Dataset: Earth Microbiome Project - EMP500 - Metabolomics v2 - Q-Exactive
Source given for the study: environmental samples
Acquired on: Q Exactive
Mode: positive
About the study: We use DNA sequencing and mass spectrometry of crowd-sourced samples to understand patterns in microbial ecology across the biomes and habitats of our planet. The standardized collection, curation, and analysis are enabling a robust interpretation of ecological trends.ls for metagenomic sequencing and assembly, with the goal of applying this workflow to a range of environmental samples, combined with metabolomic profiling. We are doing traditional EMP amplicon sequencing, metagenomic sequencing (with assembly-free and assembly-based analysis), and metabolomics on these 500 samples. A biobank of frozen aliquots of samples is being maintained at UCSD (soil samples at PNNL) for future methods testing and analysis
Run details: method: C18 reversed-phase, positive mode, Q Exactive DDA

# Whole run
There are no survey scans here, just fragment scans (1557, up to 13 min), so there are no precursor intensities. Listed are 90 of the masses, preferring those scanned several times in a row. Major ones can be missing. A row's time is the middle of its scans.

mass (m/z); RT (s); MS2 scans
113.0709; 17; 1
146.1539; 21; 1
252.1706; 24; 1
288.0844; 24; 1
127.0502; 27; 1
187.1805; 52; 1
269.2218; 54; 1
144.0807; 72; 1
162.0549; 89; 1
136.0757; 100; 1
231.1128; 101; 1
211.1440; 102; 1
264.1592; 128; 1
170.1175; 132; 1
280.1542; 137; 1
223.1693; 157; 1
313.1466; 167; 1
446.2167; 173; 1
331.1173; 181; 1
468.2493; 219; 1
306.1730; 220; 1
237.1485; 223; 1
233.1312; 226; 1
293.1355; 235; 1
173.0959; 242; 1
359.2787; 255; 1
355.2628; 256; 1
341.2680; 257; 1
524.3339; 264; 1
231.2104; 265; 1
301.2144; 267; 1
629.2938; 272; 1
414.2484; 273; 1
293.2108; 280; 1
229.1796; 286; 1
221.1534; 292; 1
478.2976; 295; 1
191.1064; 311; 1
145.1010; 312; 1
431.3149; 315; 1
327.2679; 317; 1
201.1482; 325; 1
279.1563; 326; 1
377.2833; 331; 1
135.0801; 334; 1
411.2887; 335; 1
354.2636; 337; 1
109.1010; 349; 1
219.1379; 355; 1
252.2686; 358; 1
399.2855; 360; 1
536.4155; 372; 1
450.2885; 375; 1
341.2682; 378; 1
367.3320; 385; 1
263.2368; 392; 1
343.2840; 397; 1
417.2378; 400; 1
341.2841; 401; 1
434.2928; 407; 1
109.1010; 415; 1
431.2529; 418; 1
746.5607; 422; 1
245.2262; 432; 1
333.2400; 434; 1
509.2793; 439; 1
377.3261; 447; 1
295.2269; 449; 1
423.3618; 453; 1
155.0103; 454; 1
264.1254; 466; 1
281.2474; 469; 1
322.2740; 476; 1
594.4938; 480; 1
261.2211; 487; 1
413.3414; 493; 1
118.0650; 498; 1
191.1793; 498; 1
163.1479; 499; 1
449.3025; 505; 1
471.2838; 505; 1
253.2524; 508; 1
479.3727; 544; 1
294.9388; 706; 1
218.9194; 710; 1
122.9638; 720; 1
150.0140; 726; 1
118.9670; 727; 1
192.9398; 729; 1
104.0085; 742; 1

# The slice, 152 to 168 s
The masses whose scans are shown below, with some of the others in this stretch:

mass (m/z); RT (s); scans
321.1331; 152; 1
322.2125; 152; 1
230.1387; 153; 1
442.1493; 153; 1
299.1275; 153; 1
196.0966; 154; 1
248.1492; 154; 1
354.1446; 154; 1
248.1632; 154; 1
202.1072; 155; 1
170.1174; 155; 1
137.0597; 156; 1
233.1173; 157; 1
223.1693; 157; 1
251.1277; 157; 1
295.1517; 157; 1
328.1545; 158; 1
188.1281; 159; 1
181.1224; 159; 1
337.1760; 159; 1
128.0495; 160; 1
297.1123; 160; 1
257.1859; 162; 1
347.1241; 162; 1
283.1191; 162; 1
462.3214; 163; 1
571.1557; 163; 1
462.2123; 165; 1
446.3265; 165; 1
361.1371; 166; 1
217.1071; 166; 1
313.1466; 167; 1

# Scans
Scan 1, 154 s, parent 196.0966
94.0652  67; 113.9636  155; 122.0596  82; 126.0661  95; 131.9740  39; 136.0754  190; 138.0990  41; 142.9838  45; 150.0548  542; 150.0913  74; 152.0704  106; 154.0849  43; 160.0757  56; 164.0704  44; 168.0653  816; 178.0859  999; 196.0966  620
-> Likely formula C10H13NO3 ([M+H]+, ion C10H14NO3+). Estimated probability 0.94.
Annotated peaks:
- m/z 94.0652 C6H8N+
- m/z 122.0596 C7H8NO+ (loss of C3H6O2)
- m/z 136.0754 C8H10NO+ (loss of C2H4O2)
- m/z 150.0548 C8H8NO2+ (loss of C2H6O)
- m/z 150.0913 C9H12NO+ (loss of CH2O2)
- m/z 152.0704 C8H10NO2+ (loss of C2H4O)
- m/z 160.0757 C10H10NO+ (loss of 2 H2O)
- m/z 164.0704 C9H10NO2+ (loss of CH4O)
- m/z 168.0653 C8H10NO3+ (loss of C2H4)
- m/z 178.0859 C10H12NO2+ (loss of H2O)
- m/z 196.0966 C10H14NO3+ (precursor)

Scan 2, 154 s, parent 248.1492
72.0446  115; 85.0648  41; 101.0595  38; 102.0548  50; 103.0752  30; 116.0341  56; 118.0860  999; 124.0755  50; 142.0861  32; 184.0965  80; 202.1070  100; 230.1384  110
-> Likely CCOC(=O)CCNC(=O)C(O)C(C)(C)CO (C11H21NO5, [M+H]+). Estimated probability 0.74. Likely class: Carboxylic acids and derivatives.
Chance of each structure for C11H21NO5 [M+H]+:
- CCOC(=O)CCNC(=O)C(O)C(C)(C)CO, p=0.74
- none of these, p=0.26
Annotated peaks:
- m/z 72.0446 C3H6NO+
- m/z 85.0648 C5H9O+
- m/z 102.0548 C4H8NO2+
- m/z 116.0341 C4H6NO3+
- m/z 118.0860 C5H12NO2+
- m/z 124.0755 C7H10NO+
- m/z 184.0965 C9H14NO3+
- m/z 202.1070 C9H16NO4+ (loss of C2H6O)
- m/z 230.1384 C11H20NO4+ (loss of H2O)

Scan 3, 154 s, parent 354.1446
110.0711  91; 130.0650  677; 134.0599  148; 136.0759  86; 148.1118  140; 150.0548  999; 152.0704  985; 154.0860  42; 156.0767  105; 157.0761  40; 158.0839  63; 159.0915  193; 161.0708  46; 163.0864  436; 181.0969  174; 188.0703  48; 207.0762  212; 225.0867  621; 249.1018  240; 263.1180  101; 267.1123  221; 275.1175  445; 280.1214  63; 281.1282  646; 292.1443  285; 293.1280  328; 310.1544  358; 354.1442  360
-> Likely formula C19H19N3O4 ([M+H]+, ion C19H20N3O4+). Estimated probability 0.87.
Chance of each structure for C19H19N3O4 [M+H]+:
- Cc1ncc(CO)c(C2NC(C(=O)O)Cc3c2[nH]c2ccccc32)c1O, p=0.46
- Cc1ncc(CO)c(C=NC(Cc2c[nH]c3ccccc23)C(=O)O)c1O, p=0.09
- O=C(O)C1=CC(=CC=NC(Cc2c[nH]c3ccccc23)C(=O)O)CCN1, p=0.03
- none of these, p=0.42
Annotated peaks:
- m/z 110.0711 C5H8N3+
- m/z 130.0650 C9H8N+
- m/z 134.0599 C8H8NO+
- m/z 136.0759 C8H10NO+
- m/z 148.1118 C10H14N+
- m/z 150.0548 C8H8NO2+
- m/z 152.0704 C8H10NO2+
- m/z 154.0860 C8H12NO2+
- m/z 156.0767 C6H10N3O2+
- m/z 159.0915 C10H11N2+
- m/z 161.0708 C9H9N2O+
- m/z 163.0864 C9H11N2O+
- m/z 181.0969 C9H13N2O2+
- m/z 188.0703 C11H10NO2+
- m/z 207.0762 C10H11N2O3+
- m/z 225.0867 C10H13N2O4+
- m/z 249.1018 C16H13N2O+
- m/z 263.1180 C17H15N2O+ (loss of C2H5NO3)
- m/z 267.1123 C16H15N2O2+ (loss of C3H5NO2)
- m/z 275.1175 C18H15N2O+ (loss of CH5NO3)
- m/z 281.1282 C17H17N2O2+ (loss of C2H3NO2)
- m/z 292.1443 C18H18N3O+ (loss of CH2O3)
- m/z 293.1280 C18H17N2O2+ (loss of CH3NO2)
- m/z 310.1544 C18H20N3O2+ (loss of CO2)
- m/z 354.1442 C19H20N3O4+ (precursor)

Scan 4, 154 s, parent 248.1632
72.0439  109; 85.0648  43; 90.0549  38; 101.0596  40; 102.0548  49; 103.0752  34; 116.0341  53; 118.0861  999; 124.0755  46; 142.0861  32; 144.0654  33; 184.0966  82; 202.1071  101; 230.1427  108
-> By mass alone: 118.0861 C5H12NO2+, 72.0439 C3H6NO+. No formula scored well. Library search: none.

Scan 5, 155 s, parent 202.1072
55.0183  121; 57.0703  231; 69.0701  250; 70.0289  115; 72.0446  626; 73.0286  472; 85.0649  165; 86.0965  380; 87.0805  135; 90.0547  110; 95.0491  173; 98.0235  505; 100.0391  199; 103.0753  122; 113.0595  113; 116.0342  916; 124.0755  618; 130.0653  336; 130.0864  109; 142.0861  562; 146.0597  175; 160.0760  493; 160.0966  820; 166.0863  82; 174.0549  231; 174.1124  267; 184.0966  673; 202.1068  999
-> Neutral formula C9H17NO5 ([M+H-H2O]+); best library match pantothenic acid, SMILES CC(C)(CO)C(O)C(=O)NCCC(=O)O. Compound class: Organooxygen compounds.
Annotated peaks:
- m/z 55.0183 C3H3O+
- m/z 57.0703 C4H9+
- m/z 69.0701 C5H9+
- m/z 70.0289 C3H4NO+
- m/z 72.0446 C3H6NO+
- m/z 73.0286 C3H5O2+
- m/z 85.0649 C5H9O+
- m/z 86.0965 C5H12N+
- m/z 87.0805 C5H11O+
- m/z 90.0547 C3H8NO2+
- m/z 95.0491 C6H7O+
- m/z 98.0235 C4H4NO2+
- m/z 100.0391 C4H6NO2+
- m/z 103.0753 C5H11O2+ (loss of C4H5NO2)
- m/z 113.0595 C6H9O2+ (loss of C3H7NO2)
- m/z 116.0342 C4H6NO3+ (loss of C5H10O)
- m/z 124.0755 C7H10NO+ (loss of C2H6O3)
- m/z 130.0864 C6H12NO2+ (loss of C3H4O2)
- m/z 142.0861 C7H12NO2+ (loss of C2H4O2)
- m/z 160.0966 C7H14NO3+ (loss of C2H2O)
- m/z 166.0863 C9H12NO2+ (loss of 2 H2O)
- m/z 174.1124 C8H16NO3+ (loss of CO)
- m/z 184.0966 C9H14NO3+ (loss of H2O)
- m/z 202.1068 C9H16NO4+ (precursor)

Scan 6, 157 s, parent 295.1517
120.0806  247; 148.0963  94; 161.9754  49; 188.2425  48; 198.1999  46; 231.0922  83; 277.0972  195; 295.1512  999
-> By mass alone: 148.0963 C6H14NO3+, 120.0806 C8H10N+. No formula scored well. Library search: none.

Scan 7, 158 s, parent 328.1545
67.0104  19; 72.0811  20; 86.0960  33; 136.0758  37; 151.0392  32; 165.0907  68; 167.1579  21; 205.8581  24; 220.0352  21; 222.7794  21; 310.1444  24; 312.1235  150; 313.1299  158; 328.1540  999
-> Composition C19H22NO4+; not identified further. Estimated probability 1.00.
Chance of each structure for C19H21NO4 [M+H]+:
- COc1cc2c(cc1OC)C1CC(=O)C3=C(CCCC3=O)N1CC2, p=0.07
- COc1ccc(C2=NCCc3cc(OC)c(OC)cc32)cc1OC, p=0.07
- COc1cc2c(cc1OC)C1CCc3cc(O)c(O)cc3N1CC2 (in silico), p=0.06
- none of these, p=0.80
Annotated peaks:
- m/z 72.0811 C4H10N+
- m/z 86.0960 C5H12N+
- m/z 136.0758 C8H10NO+
- m/z 151.0392 C8H7O3+
- m/z 165.0907 C10H13O2+
- m/z 310.1444 C19H20NO3+ (loss of H2O)
- m/z 312.1235 C18H18NO4+ (loss of CH4)
- m/z 313.1299 C18H19NO4+•
- m/z 328.1540 C19H22NO4+ (precursor)

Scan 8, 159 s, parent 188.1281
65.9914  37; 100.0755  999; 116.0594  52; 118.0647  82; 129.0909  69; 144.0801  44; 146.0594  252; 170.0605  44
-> Likely formula C9H17NO3 ([M+H]+, ion C9H18NO3+). Estimated probability 0.94.
Annotated peaks:
- m/z 100.0755 C5H10NO+ (loss of C4H8O2)
- m/z 118.0647 C8H8N+
- m/z 129.0909 C7H13O2+ (loss of C2H5NO)

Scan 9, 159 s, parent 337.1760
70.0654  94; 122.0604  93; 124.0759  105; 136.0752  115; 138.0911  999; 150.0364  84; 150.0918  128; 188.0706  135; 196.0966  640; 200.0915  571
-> Likely formula C17H24N2O5 ([M+H]+, ion C17H25N2O5+). This scan alone may not settle the call. Estimated probability 0.78.
Chance of each structure for C17H24N2O5 [M+H]+:
- CC(=O)NC(CCCCNC(=O)CCc1ccc(O)cc1)C(=O)O (in silico), p=0.09
- CC(=O)NC(CCCCNC(Cc1ccccc1)C(=O)O)C(=O)O, p=0.06
- none of these, p=0.85
Annotated peaks:
- m/z 70.0654 C4H8N+
- m/z 122.0604 C7H8NO+
- m/z 124.0759 C7H10NO+
- m/z 136.0752 C8H10NO+
- m/z 138.0911 C8H12NO+
- m/z 150.0918 C9H12NO+
- m/z 188.0706 C11H10NO2+
- m/z 196.0966 C10H14NO3+
- m/z 200.0915 C9H14NO4+

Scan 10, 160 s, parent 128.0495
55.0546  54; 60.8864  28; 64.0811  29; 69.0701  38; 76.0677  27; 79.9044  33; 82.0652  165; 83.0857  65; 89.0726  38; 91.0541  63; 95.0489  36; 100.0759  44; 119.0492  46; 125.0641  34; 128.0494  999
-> Best ion formula, uncertain: C9H6N+. This ion alone may not settle the call.

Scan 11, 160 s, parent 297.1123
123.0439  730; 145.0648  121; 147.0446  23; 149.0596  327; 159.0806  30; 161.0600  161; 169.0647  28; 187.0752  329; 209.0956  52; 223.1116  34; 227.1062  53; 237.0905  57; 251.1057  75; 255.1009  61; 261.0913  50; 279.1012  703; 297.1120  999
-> Composition C18H17O4+; not identified further. Estimated probability 1.00.
Annotated peaks:
- m/z 123.0439 C7H7O2+
- m/z 145.0648 C10H9O+
- m/z 149.0596 C9H9O2+
- m/z 159.0806 C11H11O+
- m/z 161.0600 C10H9O2+
- m/z 187.0752 C12H11O2+
- m/z 209.0956 C15H13O+ (loss of C3H4O3)
- m/z 223.1116 C16H15O+ (loss of C2H2O3)
- m/z 227.1062 C15H15O2+ (loss of C3H2O2)
- m/z 237.0905 C16H13O2+ (loss of C2H4O2)
- m/z 251.1057 C17H15O2+ (loss of CH2O2)
- m/z 255.1009 C16H15O3+ (loss of C2H2O)
- m/z 261.0913 C18H13O2+ (loss of 2 H2O)
- m/z 279.1012 C18H15O3+ (loss of H2O)
- m/z 297.1120 C18H17O4+ (precursor)

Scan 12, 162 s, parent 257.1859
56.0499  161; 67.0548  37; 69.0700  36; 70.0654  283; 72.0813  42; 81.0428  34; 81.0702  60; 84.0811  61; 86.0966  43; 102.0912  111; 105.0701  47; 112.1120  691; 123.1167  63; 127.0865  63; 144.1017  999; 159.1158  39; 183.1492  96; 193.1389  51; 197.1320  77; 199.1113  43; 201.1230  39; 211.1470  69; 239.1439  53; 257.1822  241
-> Composition C13H25N2O3+; not identified further. Estimated probability 0.95. Likely class: Carboxylic acids and derivatives.
Annotated peaks:
- m/z 56.0499 C3H6N+
- m/z 70.0654 C4H8N+
- m/z 72.0813 C4H10N+
- m/z 81.0702 C6H9+
- m/z 84.0811 C5H10N+
- m/z 86.0966 C5H12N+
- m/z 102.0912 C5H12NO+
- m/z 105.0701 C8H9+
- m/z 112.1120 C7H14N+
- m/z 123.1167 C9H15+
- m/z 127.0865 C6H11N2O+
- m/z 144.1017 C7H14NO2+
- m/z 183.1492 C10H19N2O+ (loss of C3H6O2)

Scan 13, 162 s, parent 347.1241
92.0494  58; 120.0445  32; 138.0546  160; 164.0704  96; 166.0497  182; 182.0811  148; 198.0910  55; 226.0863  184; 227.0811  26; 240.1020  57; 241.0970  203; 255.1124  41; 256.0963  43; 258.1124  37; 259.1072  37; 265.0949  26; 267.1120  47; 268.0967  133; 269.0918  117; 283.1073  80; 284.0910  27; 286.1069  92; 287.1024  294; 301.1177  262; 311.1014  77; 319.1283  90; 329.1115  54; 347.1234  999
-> Likely formula C17H18N2O6 ([M+H]+, ion C17H19N2O6+). Estimated probability 0.81.
Annotated peaks:
- m/z 92.0494 C6H6N+
- m/z 120.0445 C7H6NO+
- m/z 138.0546 C7H8NO2+
- m/z 164.0704 C9H10NO2+
- m/z 166.0497 C8H8NO3+
- m/z 182.0811 C9H12NO3+
- m/z 198.0910 C13H12NO+
- m/z 226.0863 C14H12NO2+
- m/z 227.0811 C13H11N2O2+
- m/z 240.1020 C15H14NO2+
- m/z 241.0970 C14H13N2O2+
- m/z 255.1124 C15H15N2O2+ (loss of C2H4O4)
- m/z 256.0963 C15H14NO3+ (loss of C2H5NO3)
- m/z 258.1124 C15H16NO3+ (loss of C2H3NO3)
- m/z 259.1072 C14H15N2O3+ (loss of C3H4O3)
- m/z 267.1120 C16H15N2O2+ (loss of CH4O4)
- m/z 268.0967 C16H14NO3+ (loss of CH5NO3)
- m/z 269.0918 C15H13N2O3+ (loss of C2H6O3)
- m/z 283.1073 C16H15N2O3+ (loss of CH2O2 + H2O)
- m/z 284.0910 C16H14NO4+ (loss of CH5NO2)
- m/z 286.1069 C16H16NO4+ (loss of CH3NO2)
- m/z 287.1024 C15H15N2O4+ (loss of C2H4O2)
- m/z 301.1177 C16H17N2O4+ (loss of CH2O2)
- m/z 311.1014 C17H15N2O4+ (loss of 2 H2O)
- m/z 319.1283 C16H19N2O5+ (loss of CO)
- m/z 347.1234 C17H19N2O6+ (precursor)

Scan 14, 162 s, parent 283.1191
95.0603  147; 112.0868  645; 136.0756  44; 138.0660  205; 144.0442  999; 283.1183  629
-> Best ion formula, uncertain: C15H15N4O2+. Estimated probability 0.65.
Chance of each structure for C15H14N4O2 [M+H]+:
- O=C(NCCc1c[nH]cn1)c1c[nH]c(=O)c2ccccc12, p=0.17
- O=C(NCCc1c[nH]cn1)c1cnc2ccccc2c1O, p=0.04
- Cc1cc(NC(=O)c2cc(=O)[nH]c3ccccc23)n(C)n1, p=0.04
- none of these, p=0.75
Annotated peaks:
- m/z 95.0603 C5H7N2+
- m/z 112.0868 C5H10N3+
- m/z 136.0756 C8H10NO+
- m/z 138.0660 C6H8N3O+
- m/z 144.0442 C9H6NO+
- m/z 283.1183 C15H15N4O2+ (precursor)

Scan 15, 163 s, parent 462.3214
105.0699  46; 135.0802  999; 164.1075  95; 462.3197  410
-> Best ion formula, uncertain: C27H44NO5+. Estimated probability 0.84.
Annotated peaks:
- m/z 105.0699 C8H9+
- m/z 135.0802 C9H11O+
- m/z 164.1075 C10H14NO+
- m/z 462.3197 C27H44NO5+ (precursor)

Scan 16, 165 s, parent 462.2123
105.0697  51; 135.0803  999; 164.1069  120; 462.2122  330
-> Best ion formula, uncertain: C24H32NO8+. This ion alone may not settle the call. Estimated probability 0.76.
Annotated peaks:
- m/z 105.0697 C8H9+
- m/z 135.0803 C9H11O+
- m/z 164.1069 C10H14NO+
- m/z 462.2122 C24H32NO8+ (precursor)

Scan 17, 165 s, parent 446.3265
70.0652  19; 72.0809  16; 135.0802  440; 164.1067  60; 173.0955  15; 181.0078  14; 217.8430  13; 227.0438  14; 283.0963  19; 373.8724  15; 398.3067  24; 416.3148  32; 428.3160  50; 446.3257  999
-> Composition C27H44NO4+; not identified further. Estimated probability 0.94.
Annotated peaks:
- m/z 70.0652 C4H8N+
- m/z 135.0802 C9H11O+
- m/z 164.1067 C10H14NO+
- m/z 416.3148 C26H42NO3+ (loss of CH2O)
- m/z 428.3160 C27H42NO3+ (loss of H2O)
- m/z 446.3257 C27H44NO4+ (precursor)

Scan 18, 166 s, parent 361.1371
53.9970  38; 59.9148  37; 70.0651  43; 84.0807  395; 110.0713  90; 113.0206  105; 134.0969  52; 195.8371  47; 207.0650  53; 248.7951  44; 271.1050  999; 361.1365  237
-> By mass alone: 134.0969 C9H12N+, 110.0713 C5H8N3+, 84.0807 C5H10N+. No formula scored well. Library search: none.

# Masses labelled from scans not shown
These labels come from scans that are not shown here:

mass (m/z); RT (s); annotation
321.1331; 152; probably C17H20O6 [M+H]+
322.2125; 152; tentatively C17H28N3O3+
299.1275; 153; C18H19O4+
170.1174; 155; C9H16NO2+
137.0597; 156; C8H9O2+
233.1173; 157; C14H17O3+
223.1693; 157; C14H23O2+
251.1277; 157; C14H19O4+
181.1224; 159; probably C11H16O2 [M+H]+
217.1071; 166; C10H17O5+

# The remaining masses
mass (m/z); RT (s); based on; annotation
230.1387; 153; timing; probably [M+H-H2O]+ of the molecule that gives 248.1492 (likely CCOC(=O)CCNC(=O)C(O)C(C)(C)CO)
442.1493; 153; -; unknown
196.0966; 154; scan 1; probably C10H13NO3 [M+H]+
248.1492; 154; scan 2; likely CCOC(=O)CCNC(=O)C(O)C(C)(C)CO, C11H21NO5 [M+H]+
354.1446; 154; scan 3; probably C19H19N3O4 [M+H]+
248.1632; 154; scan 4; unknown
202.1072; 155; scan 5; putatively pantothenic acid, C9H17NO5 [M+H-H2O]+
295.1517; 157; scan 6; unknown
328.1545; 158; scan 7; C19H22NO4+
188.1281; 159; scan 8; probably C9H17NO3 [M+H]+
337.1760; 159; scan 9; probably C17H24N2O5 [M+H]+
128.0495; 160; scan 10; tentatively C9H6N+
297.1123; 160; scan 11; C18H17O4+
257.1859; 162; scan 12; C13H25N2O3+
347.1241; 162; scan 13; probably C17H18N2O6 [M+H]+
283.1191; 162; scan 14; tentatively C15H15N4O2+
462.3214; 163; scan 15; tentatively C27H44NO5+
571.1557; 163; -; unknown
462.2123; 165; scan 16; tentatively C24H32NO8+
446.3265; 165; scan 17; C27H44NO4+
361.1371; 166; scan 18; unknown
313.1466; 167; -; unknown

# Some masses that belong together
- At 154 s, 2 masses probably come from one molecule, likely CCOC(=O)CCNC(=O)C(O)C(C)(C)CO (C11H21NO5): 248.1492 [M+H]+ and 230.1387 [M+H-H2O]+.